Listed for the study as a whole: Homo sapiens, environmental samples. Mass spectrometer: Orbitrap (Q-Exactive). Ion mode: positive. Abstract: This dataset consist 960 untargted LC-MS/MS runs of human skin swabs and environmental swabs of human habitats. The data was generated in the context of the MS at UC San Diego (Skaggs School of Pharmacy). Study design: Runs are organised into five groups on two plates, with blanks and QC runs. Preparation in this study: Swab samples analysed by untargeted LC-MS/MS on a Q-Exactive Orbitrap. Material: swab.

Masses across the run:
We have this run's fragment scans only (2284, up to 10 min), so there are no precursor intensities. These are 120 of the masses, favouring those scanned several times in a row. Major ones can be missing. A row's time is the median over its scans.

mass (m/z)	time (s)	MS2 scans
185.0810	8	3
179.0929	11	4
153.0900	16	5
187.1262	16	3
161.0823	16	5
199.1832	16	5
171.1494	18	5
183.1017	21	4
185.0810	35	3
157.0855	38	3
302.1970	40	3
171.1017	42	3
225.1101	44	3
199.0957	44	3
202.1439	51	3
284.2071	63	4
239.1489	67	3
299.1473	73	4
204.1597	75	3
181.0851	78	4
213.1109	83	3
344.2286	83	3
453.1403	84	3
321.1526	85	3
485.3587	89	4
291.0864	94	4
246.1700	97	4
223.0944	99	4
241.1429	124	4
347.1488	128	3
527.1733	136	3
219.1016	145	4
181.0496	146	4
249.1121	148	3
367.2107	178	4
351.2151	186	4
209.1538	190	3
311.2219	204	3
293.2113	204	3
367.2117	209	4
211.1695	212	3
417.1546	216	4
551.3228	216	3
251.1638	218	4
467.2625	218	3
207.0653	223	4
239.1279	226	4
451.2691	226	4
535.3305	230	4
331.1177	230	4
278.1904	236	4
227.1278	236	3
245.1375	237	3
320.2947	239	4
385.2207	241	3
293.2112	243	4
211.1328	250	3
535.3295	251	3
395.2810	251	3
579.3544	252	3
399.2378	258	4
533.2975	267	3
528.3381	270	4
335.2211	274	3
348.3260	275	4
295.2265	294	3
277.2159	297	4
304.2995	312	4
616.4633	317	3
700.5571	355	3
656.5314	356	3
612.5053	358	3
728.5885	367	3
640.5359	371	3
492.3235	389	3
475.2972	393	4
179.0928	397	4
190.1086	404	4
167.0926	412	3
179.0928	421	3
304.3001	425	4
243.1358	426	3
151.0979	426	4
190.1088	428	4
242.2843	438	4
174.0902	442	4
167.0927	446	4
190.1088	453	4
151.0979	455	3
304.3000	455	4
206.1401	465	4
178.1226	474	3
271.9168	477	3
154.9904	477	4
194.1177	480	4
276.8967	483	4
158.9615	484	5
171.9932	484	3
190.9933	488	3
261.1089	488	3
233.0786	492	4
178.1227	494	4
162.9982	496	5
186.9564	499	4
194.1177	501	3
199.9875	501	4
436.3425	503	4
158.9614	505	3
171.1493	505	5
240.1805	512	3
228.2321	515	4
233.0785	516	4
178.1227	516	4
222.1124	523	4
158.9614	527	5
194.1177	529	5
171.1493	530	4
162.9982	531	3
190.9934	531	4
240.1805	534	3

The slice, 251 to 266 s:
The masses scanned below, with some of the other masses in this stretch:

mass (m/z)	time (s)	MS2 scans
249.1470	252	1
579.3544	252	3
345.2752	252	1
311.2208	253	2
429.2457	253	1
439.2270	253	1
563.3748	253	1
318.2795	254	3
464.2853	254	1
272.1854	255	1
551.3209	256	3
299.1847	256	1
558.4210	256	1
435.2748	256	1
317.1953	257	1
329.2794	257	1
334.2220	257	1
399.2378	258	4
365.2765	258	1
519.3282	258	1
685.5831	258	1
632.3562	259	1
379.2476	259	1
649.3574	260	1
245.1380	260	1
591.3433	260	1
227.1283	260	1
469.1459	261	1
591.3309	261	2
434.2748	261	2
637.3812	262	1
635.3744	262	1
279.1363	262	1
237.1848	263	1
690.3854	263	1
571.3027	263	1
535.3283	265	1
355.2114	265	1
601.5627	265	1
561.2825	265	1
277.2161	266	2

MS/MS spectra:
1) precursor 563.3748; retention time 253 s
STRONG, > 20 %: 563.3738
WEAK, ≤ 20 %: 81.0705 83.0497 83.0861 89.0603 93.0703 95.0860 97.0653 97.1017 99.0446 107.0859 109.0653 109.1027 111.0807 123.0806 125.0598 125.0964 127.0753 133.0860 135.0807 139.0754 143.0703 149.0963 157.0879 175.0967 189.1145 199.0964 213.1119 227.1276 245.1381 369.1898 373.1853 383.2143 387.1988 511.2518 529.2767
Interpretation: Tentatively PPG (9), CC(O)COC(C)COC(C)COC(C)COC(C)COC(C)COC(C)COC(C)COC(C)CO (C27H56O10, [M+Na]+). Likely class: Organooxygen compounds. This ion alone may not settle the call.
Peak assignments:
81.0705 = C6H9+
83.0497 = C5H7O+
83.0861 = C6H11+
89.0603 = C4H9O2+
93.0703 = C7H9+
95.0860 = C7H11+
97.0653 = C6H9O+
97.1017 = C7H13+
99.0446 = C5H7O2+
107.0859 = C8H11+
109.0653 = C7H9O+
111.0807 = C7H11O+
125.0598 = C7H9O2+
125.0964 = C8H13O+
127.0753 = C7H11O2+
133.0860 = C6H13O3+
135.0807 = C9H11O+
139.0754 = C8H11O2+
143.0703 = C7H11O3+
149.0963 = C10H13O+
175.0967 = C8H15O4+
199.0964 = C10H15O4+
213.1119 = C11H17O4+
227.1276 = C12H19O4+
245.1381 = C12H21O5+
563.3738 = C27H56NaO10+ (precursor)

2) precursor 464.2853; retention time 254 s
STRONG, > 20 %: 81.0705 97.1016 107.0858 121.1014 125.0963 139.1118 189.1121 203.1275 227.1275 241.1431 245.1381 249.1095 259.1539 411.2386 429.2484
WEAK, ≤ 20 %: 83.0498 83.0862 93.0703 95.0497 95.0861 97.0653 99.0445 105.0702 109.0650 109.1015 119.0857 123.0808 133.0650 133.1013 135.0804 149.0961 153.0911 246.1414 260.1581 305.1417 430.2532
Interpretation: Ion formula probably C22H42NO9+.
Peak assignments:
81.0705 = C6H9+
83.0498 = C5H7O+
83.0862 = C6H11+
93.0703 = C7H9+
95.0497 = C6H7O+
95.0861 = C7H11+
97.0653 = C6H9O+
97.1016 = C7H13+
99.0445 = C5H7O2+
105.0702 = C8H9+
107.0858 = C8H11+
109.0650 = C7H9O+
109.1015 = C8H13+
119.0857 = C9H11+
121.1014 = C9H13+
125.0963 = C8H13O+
133.0650 = C9H9O+
133.1013 = C10H13+
135.0804 = C9H11O+
139.1118 = C9H15O+
149.0961 = C10H13O+
153.0911 = C9H13O2+
189.1121 = C9H17O4+
203.1275 = C10H19O4+
227.1275 = C12H19O4+
241.1431 = C13H21O4+
245.1381 = C12H21O5+
259.1539 = C13H23O5+
411.2386 = C22H35O7+ (loss of 2 H2O + NH3)
429.2484 = C22H37O8+ (loss of H2O + NH3)

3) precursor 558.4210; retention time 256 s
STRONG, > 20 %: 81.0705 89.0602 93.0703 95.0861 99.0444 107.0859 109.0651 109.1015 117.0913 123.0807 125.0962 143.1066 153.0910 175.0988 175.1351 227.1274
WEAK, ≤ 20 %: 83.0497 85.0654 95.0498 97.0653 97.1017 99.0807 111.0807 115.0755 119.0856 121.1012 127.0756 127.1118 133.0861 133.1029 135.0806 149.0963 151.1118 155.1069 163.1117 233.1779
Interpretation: Appears at about the same time as scan 1, and the two masses fit one molecule, C27H56O10, as [M+Na]+ there and [M+NH4]+ here. That would make the ion C27H60NO10+.
Peak assignments:
81.0705 = C6H9+
83.0497 = C5H7O+
85.0654 = C5H9O+
89.0602 = C4H9O2+
93.0703 = C7H9+
95.0498 = C6H7O+
95.0861 = C7H11+
97.0653 = C6H9O+
97.1017 = C7H13+
99.0444 = C5H7O2+
99.0807 = C6H11O+
107.0859 = C8H11+
109.0651 = C7H9O+
109.1015 = C8H13+
111.0807 = C7H11O+
115.0755 = C6H11O2+
117.0913 = C6H13O2+
119.0856 = C9H11+
121.1012 = C9H13+
125.0962 = C8H13O+
127.0756 = C7H11O2+
127.1118 = C8H15O+
133.0861 = C6H13O3+
135.0806 = C9H11O+
143.1066 = C8H15O2+
149.0963 = C10H13O+
151.1118 = C10H15O+
153.0910 = C9H13O2+
155.1069 = C9H15O2+
163.1117 = C11H15O+
175.0988 = C11H13NO+•
175.1351 = C12H17N+•
227.1274 = C12H19O4+
233.1779 = C15H23NO+•

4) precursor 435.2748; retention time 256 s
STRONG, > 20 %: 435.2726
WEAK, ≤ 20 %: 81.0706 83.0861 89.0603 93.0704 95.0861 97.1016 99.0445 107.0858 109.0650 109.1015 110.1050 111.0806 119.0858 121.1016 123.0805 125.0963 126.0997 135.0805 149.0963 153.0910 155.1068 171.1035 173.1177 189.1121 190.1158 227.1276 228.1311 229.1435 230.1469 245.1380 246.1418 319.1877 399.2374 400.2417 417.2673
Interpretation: Ion C23H40NaO6+, likely [M+Na]+ of C23H40O6; structure open. This ion alone may not settle the call.
Peak assignments:
81.0706 = C6H9+
83.0861 = C6H11+
93.0704 = C7H9+
95.0861 = C7H11+
97.1016 = C7H13+
99.0445 = C5H7O2+
107.0858 = C8H11+
109.0650 = C7H9O+
109.1015 = C8H13+
111.0806 = C7H11O+
119.0858 = C9H11+
121.1016 = C9H13+
125.0963 = C8H13O+
135.0805 = C9H11O+
149.0963 = C10H13O+
153.0910 = C9H13O2+
155.1068 = C9H15O2+
173.1177 = C9H17O3+
189.1121 = C9H17O4+
227.1276 = C12H19O4+
229.1435 = C12H21O4+
245.1380 = C12H21O5+
319.1877 = C17H28NaO4+
435.2726 = C23H40NaO6+ (precursor)

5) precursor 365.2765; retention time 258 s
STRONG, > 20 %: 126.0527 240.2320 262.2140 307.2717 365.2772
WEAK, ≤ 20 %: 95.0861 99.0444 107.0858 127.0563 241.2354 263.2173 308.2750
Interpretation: Likely Lauramidopropyl betaine, CCCCCCCCCCCC(=O)NCCC[N+](C)(C)CC(=O)[O-] or a close isomer (C19H38N2O3, [M+Na]+).
Peak assignments:
99.0444 = C5H7O2+
126.0527 = C4H9NNaO2+
240.2320 = C15H30NO+
262.2140 = C15H29NNaO+
307.2717 = C17H36N2NaO+ (loss of C2H2O2)
365.2772 = C19H38N2NaO3+ (precursor)

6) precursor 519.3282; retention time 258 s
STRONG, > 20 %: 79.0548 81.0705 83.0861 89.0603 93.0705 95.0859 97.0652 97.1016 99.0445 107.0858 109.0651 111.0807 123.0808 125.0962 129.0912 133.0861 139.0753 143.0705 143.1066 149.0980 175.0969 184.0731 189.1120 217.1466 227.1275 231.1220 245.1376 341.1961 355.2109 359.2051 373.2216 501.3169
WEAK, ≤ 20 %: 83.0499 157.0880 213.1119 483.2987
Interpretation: Ion formula probably C30H47O7+. This scan alone may not settle the call.
Peak assignments:
79.0548 = C6H7+
81.0705 = C6H9+
83.0499 = C5H7O+
83.0861 = C6H11+
93.0705 = C7H9+
95.0859 = C7H11+
97.0652 = C6H9O+
97.1016 = C7H13+
99.0445 = C5H7O2+
107.0858 = C8H11+
109.0651 = C7H9O+
111.0807 = C7H11O+
125.0962 = C8H13O+
129.0912 = C7H13O2+
139.0753 = C8H11O2+
143.0705 = C7H11O3+
143.1066 = C8H15O2+
175.0969 = C8H15O4+
189.1120 = C9H17O4+
213.1119 = C11H17O4+
227.1275 = C12H19O4+
231.1220 = C11H19O5+
245.1376 = C12H21O5+
341.1961 = C18H29O6+
355.2109 = C19H31O6+
359.2051 = C18H31O7+
373.2216 = C19H33O7+

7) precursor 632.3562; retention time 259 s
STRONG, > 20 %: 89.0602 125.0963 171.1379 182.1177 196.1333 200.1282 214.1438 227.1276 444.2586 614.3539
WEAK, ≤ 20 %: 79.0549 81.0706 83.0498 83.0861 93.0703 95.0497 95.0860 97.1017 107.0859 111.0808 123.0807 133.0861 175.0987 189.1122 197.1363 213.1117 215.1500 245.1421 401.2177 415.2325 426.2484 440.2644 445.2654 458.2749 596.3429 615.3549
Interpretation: Fragments with one fitting formula: 111.0808 C7H11O+, 107.0859 C8H11+, 97.1017 C7H13+, 95.0860 C7H11+, 95.0497 C6H7O+, 93.0703 C7H9+, 89.0602 C4H9O2+, 83.0861 C6H11+, 83.0498 C5H7O+, 81.0706 C6H9+, 79.0549 C6H7+. Commonly read as 89.0602 (polyethylene glycol unit), though other structures fit.

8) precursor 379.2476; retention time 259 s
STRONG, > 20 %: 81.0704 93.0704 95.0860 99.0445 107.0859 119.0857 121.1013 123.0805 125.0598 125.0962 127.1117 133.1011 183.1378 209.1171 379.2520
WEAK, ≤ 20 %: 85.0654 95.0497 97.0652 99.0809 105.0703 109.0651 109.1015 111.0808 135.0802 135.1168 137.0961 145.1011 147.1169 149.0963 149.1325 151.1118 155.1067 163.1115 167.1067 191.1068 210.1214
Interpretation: Ion C22H35O5+, likely [M+H]+ of C22H34O5; structure open.
Peak assignments:
81.0704 = C6H9+
85.0654 = C5H9O+
93.0704 = C7H9+
95.0497 = C6H7O+
95.0860 = C7H11+
97.0652 = C6H9O+
99.0445 = C5H7O2+
99.0809 = C6H11O+
105.0703 = C8H9+
107.0859 = C8H11+
109.0651 = C7H9O+
109.1015 = C8H13+
111.0808 = C7H11O+
119.0857 = C9H11+
121.1013 = C9H13+
125.0598 = C7H9O2+
125.0962 = C8H13O+
127.1117 = C8H15O+
133.1011 = C10H13+
135.0802 = C9H11O+
135.1168 = C10H15+
137.0961 = C9H13O+
145.1011 = C11H13+
147.1169 = C11H15+
149.0963 = C10H13O+
149.1325 = C11H17+
151.1118 = C10H15O+
155.1067 = C9H15O2+
163.1115 = C11H15O+
167.1067 = C10H15O2+
183.1378 = C11H19O2+
191.1068 = C12H15O2+
209.1171 = C12H17O3+
379.2520 = C22H35O5+ (precursor)

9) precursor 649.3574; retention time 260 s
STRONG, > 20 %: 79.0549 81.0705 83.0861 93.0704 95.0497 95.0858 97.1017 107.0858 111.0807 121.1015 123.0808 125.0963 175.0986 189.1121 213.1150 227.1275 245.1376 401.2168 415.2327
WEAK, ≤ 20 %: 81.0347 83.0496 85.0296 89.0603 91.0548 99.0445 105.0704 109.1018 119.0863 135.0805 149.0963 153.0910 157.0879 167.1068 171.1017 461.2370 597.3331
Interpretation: Fragments with one fitting formula: 121.1015 C9H13+, 119.0863 C9H11+, 111.0807 C7H11O+, 109.1018 C8H13+, 107.0858 C8H11+, 105.0704 C8H9+, 99.0445 C5H7O2+, 97.1017 C7H13+, 95.0858 C7H11+, 95.0497 C6H7O+, 93.0704 C7H9+, 91.0548 C7H7+, 89.0603 C4H9O2+, 83.0861 C6H11+, 83.0496 C5H7O+, 81.0705 C6H9+, 79.0549 C6H7+. Commonly read as 91.0548 (benzyl or tropylium), 89.0603 (polyethylene glycol unit), though other structures fit.

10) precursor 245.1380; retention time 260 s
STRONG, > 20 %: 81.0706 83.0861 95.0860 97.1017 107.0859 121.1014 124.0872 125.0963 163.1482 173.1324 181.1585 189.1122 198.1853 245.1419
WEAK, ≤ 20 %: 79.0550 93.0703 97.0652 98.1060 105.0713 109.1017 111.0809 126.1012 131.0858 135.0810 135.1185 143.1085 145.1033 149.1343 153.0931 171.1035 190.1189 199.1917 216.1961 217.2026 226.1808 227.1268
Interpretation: Precursor loses H2O to 227.1268, C6H10O5 to 83.0861. Fragments with one fitting formula: 131.0858 C10H11+, 121.1014 C9H13+, 111.0809 C7H11O+, 109.1017 C8H13+, 107.0859 C8H11+, 97.1017 C7H13+, 97.0652 C6H9O+, 95.0860 C7H11+, 93.0703 C7H9+, 83.0861 C6H11+, 81.0706 C6H9+, 79.0550 C6H7+.

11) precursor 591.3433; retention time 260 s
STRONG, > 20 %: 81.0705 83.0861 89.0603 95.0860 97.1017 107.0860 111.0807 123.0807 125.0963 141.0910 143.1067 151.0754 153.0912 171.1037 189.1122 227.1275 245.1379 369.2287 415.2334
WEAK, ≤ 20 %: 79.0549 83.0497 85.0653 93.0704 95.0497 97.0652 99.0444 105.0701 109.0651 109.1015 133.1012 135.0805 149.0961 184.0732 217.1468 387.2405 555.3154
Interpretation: Fragments with one fitting formula: 133.1012 C10H13+, 111.0807 C7H11O+, 109.1015 C8H13+, 109.0651 C7H9O+, 107.0860 C8H11+, 105.0701 C8H9+, 99.0444 C5H7O2+, 97.1017 C7H13+, 97.0652 C6H9O+, 95.0860 C7H11+, 95.0497 C6H7O+, 93.0704 C7H9+, 89.0603 C4H9O2+, 85.0653 C5H9O+, 83.0861 C6H11+, 83.0497 C5H7O+, 81.0705 C6H9+, 79.0549 C6H7+. Commonly read as 89.0603 (polyethylene glycol unit), though other structures fit.

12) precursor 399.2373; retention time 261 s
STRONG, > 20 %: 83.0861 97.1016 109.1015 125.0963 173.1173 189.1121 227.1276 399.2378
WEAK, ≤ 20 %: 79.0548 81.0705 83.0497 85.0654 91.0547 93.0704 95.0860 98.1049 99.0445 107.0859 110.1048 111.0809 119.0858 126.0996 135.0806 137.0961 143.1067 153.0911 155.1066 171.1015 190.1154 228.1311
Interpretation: Ion C21H35O7+, likely [M+H]+ of C21H34O7; structure open.
Peak assignments:
79.0548 = C6H7+
81.0705 = C6H9+
83.0861 = C6H11+
85.0654 = C5H9O+
91.0547 = C7H7+
93.0704 = C7H9+
95.0860 = C7H11+
97.1016 = C7H13+
99.0445 = C5H7O2+
107.0859 = C8H11+
109.1015 = C8H13+
111.0809 = C7H11O+
119.0858 = C9H11+
125.0963 = C8H13O+
135.0806 = C9H11O+
137.0961 = C9H13O+
143.1067 = C8H15O2+
153.0911 = C9H13O2+
155.1066 = C9H15O2+
171.1015 = C9H15O3+
173.1173 = C9H17O3+
189.1121 = C9H17O4+
227.1276 = C12H19O4+
399.2378 = C21H35O7+ (precursor)

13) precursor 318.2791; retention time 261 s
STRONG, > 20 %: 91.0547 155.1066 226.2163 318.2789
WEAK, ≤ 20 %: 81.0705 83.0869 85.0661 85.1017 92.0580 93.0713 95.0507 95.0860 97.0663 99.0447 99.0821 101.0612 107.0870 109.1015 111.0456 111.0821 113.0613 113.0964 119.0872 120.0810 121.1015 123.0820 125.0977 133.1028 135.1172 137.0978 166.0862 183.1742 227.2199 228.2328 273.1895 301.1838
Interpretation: Ion C21H36NO+, likely [M]+ of C21H36NO; structure open.
Chance of each structure for C21H36NO [M]+:
CC(=O)CCCCCCCCCC[N+](C)(C)Cc1ccccc1 (in silico), p=10%
not listed, p=90%
Peak assignments:
81.0705 = C6H9+
85.1017 = C6H13+
91.0547 = C7H7+
95.0860 = C7H11+
109.1015 = C8H13+
113.0964 = C7H13O+
120.0810 = C8H10N+
121.1015 = C9H13+
135.1172 = C10H15+
183.1742 = C12H23O+
226.2163 = C14H28NO+ (loss of C7H8)
228.2328 = C14H30NO+ (loss of C7H6)
318.2789 = C21H36NO+ (precursor)

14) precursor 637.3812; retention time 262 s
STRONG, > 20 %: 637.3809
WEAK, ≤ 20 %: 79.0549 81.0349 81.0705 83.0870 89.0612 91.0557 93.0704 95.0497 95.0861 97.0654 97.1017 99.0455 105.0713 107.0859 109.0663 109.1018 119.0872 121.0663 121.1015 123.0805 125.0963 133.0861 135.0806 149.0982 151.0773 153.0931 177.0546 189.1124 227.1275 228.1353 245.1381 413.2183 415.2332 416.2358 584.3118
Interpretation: Ion C29H58NaO13+, likely [M+Na]+ of C29H58O13; structure open. This ion alone may not settle the call.
Peak assignments:
79.0549 = C6H7+
81.0705 = C6H9+
93.0704 = C7H9+
95.0497 = C6H7O+
95.0861 = C7H11+
97.0654 = C6H9O+
97.1017 = C7H13+
107.0859 = C8H11+
109.1018 = C8H13+
121.1015 = C9H13+
125.0963 = C8H13O+
133.0861 = C6H13O3+
135.0806 = C9H11O+
177.0546 = C10H9O3+
189.1124 = C9H17O4+
227.1275 = C12H19O4+
245.1381 = C12H21O5+
637.3809 = C29H58NaO13+ (precursor)

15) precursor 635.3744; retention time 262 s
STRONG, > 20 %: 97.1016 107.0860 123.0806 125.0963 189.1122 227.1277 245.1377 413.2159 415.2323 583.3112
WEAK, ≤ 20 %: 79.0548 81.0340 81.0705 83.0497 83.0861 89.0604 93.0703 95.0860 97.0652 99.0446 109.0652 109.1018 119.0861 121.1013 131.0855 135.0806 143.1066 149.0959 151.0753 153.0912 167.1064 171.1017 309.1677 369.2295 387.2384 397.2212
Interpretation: Fragments with one fitting formula: 131.0855 C10H11+, 121.1013 C9H13+, 119.0861 C9H11+, 109.1018 C8H13+, 109.0652 C7H9O+, 107.0860 C8H11+, 99.0446 C5H7O2+, 97.1016 C7H13+, 97.0652 C6H9O+, 95.0860 C7H11+, 93.0703 C7H9+, 89.0604 C4H9O2+, 83.0861 C6H11+, 83.0497 C5H7O+, 81.0705 C6H9+, 81.0340 C5H5O+, 79.0548 C6H7+.

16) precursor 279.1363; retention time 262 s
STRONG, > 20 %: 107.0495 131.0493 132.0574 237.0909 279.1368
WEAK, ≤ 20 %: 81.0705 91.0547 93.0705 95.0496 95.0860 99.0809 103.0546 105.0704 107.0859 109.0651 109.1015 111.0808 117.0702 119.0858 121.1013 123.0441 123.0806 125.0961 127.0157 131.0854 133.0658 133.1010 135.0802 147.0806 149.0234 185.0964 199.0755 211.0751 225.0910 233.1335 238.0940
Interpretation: Ion formula probably C19H19O2+.
Peak assignments:
81.0705 = C6H9+
91.0547 = C7H7+
93.0705 = C7H9+
95.0496 = C6H7O+
95.0860 = C7H11+
99.0809 = C6H11O+
103.0546 = C8H7+
105.0704 = C8H9+
107.0495 = C7H7O+
107.0859 = C8H11+
109.0651 = C7H9O+
109.1015 = C8H13+
111.0808 = C7H11O+
117.0702 = C9H9+
119.0858 = C9H11+
121.1013 = C9H13+
123.0441 = C7H7O2+
125.0961 = C8H13O+
131.0493 = C9H7O+
131.0854 = C10H11+
132.0574 = C9H8O+•
133.0658 = C9H9O+
133.1010 = C10H13+
135.0802 = C9H11O+
147.0806 = C10H11O+
185.0964 = C13H13O+ (loss of C6H6O)
199.0755 = C13H11O2+ (loss of C6H8)
211.0751 = C14H11O2+ (loss of C5H8)
225.0910 = C15H13O2+ (loss of C4H6)
233.1335 = C18H17+ (loss of CH2O2)
237.0909 = C16H13O2+ (loss of C3H6)
279.1368 = C19H19O2+ (precursor)

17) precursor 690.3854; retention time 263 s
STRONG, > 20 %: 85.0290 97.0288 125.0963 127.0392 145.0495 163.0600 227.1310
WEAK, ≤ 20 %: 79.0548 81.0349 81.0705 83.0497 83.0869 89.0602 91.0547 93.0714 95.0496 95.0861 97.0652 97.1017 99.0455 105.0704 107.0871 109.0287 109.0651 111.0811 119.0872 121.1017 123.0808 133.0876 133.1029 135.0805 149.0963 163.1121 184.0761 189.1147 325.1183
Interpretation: Fragments with one fitting formula: 163.1121 C11H15O+, 121.1017 C9H13+, 111.0811 C7H11O+, 109.0651 C7H9O+, 109.0287 C6H5O2+, 105.0704 C8H9+, 97.1017 C7H13+, 97.0652 C6H9O+, 97.0288 C5H5O2+, 95.0861 C7H11+, 95.0496 C6H7O+, 91.0547 C7H7+, 89.0602 C4H9O2+, 85.0290 C4H5O2+, 83.0497 C5H7O+, 81.0705 C6H9+, 79.0548 C6H7+.

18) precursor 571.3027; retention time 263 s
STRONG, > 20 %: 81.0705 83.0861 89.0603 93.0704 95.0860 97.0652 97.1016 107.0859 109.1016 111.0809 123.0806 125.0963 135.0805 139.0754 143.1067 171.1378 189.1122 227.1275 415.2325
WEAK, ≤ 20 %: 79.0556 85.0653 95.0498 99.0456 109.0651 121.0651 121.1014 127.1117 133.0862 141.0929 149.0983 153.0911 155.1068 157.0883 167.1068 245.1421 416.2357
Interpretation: Fragments with one fitting formula: 121.1014 C9H13+, 121.0651 C8H9O+, 111.0809 C7H11O+, 109.1016 C8H13+, 109.0651 C7H9O+, 107.0859 C8H11+, 97.1016 C7H13+, 97.0652 C6H9O+, 95.0860 C7H11+, 95.0498 C6H7O+, 93.0704 C7H9+, 89.0603 C4H9O2+, 85.0653 C5H9O+, 83.0861 C6H11+, 81.0705 C6H9+. Commonly read as 89.0603 (polyethylene glycol unit), though other structures fit. Ranked ion formulas (unconfirmed): C29H48O9P+ 0.19.

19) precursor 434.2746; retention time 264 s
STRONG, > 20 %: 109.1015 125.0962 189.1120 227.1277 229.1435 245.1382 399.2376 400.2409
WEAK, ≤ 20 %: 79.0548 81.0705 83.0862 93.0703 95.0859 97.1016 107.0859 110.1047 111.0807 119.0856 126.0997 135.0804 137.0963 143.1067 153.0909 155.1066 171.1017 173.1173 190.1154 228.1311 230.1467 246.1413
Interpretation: Ion C21H40NO8+, likely [M+NH4]+ of C21H36O8; structure open.
Peak assignments:
81.0705 = C6H9+
83.0862 = C6H11+
93.0703 = C7H9+
95.0859 = C7H11+
97.1016 = C7H13+
107.0859 = C8H11+
109.1015 = C8H13+
119.0856 = C9H11+
125.0962 = C8H13O+
135.0804 = C9H11O+
137.0963 = C9H13O+
153.0909 = C9H13O2+
155.1066 = C9H15O2+
171.1017 = C9H15O3+
173.1173 = C9H17O3+
189.1120 = C9H17O4+
227.1277 = C12H19O4+
229.1435 = C12H21O4+
245.1382 = C12H21O5+
399.2376 = C21H35O7+ (loss of H2O + NH3)

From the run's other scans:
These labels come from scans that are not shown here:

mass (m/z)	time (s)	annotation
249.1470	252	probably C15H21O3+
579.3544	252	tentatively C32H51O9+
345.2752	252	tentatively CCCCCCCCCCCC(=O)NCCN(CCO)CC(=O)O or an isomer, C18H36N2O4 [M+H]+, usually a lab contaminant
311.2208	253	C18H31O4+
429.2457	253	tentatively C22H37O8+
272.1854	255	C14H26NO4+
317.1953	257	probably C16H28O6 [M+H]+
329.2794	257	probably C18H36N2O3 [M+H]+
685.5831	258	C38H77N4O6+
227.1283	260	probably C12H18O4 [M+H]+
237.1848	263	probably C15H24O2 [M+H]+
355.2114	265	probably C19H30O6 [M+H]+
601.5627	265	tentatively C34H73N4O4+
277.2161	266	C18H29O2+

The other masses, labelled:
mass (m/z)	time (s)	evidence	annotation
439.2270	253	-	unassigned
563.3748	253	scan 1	tentatively PPG (9), C27H56O10 [M+Na]+, usually a lab contaminant
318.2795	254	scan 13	probably C21H36NO [M]+
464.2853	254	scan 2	tentatively C22H42NO9+
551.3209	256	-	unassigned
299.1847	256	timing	probably [M+H-H2O]+ of the molecule that gives 317.1953 (C16H28O6)
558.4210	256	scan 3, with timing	probably [M+NH4]+ of the molecule that gives 563.3748 (tentatively PPG (9)), usually a lab contaminant
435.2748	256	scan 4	probably C23H40O6 [M+Na]+
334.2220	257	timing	probably [M+NH4]+ of the molecule that gives 317.1953 (C16H28O6)
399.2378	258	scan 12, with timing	probably [M+H-H2O]+ of the molecule that gives 434.2748 (C21H36O8)
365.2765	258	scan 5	likely Lauramidopropyl betaine or an isomer, C19H38N2O3 [M+Na]+, usually a lab contaminant
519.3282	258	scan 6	tentatively C30H47O7+
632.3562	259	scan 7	unassigned
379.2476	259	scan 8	probably C22H34O5 [M+H]+
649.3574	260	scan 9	unassigned
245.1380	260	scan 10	unassigned
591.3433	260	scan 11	unassigned
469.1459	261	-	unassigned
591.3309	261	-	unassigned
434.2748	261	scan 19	probably C21H36O8 [M+NH4]+
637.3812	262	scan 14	probably C29H58O13 [M+Na]+
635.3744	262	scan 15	unassigned
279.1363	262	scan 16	tentatively C19H19O2+
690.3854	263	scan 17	unassigned
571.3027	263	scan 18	unassigned
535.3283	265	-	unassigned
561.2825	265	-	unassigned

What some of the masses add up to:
- At 253 s, 2 masses probably come from one molecule, tentatively PPG (9) (C27H56O10), usually a lab contaminant: 563.3748 [M+Na]+ and 558.4210 [M+NH4]+.
- At 257 s, 3 masses probably come from one molecule, C16H28O6: 317.1953 [M+H]+, 334.2220 [M+NH4]+ and 299.1847 [M+H-H2O]+.
- At 261 s, 2 masses probably come from one molecule, C21H36O8: 434.2748 [M+NH4]+ and 399.2378 [M+H-H2O]+.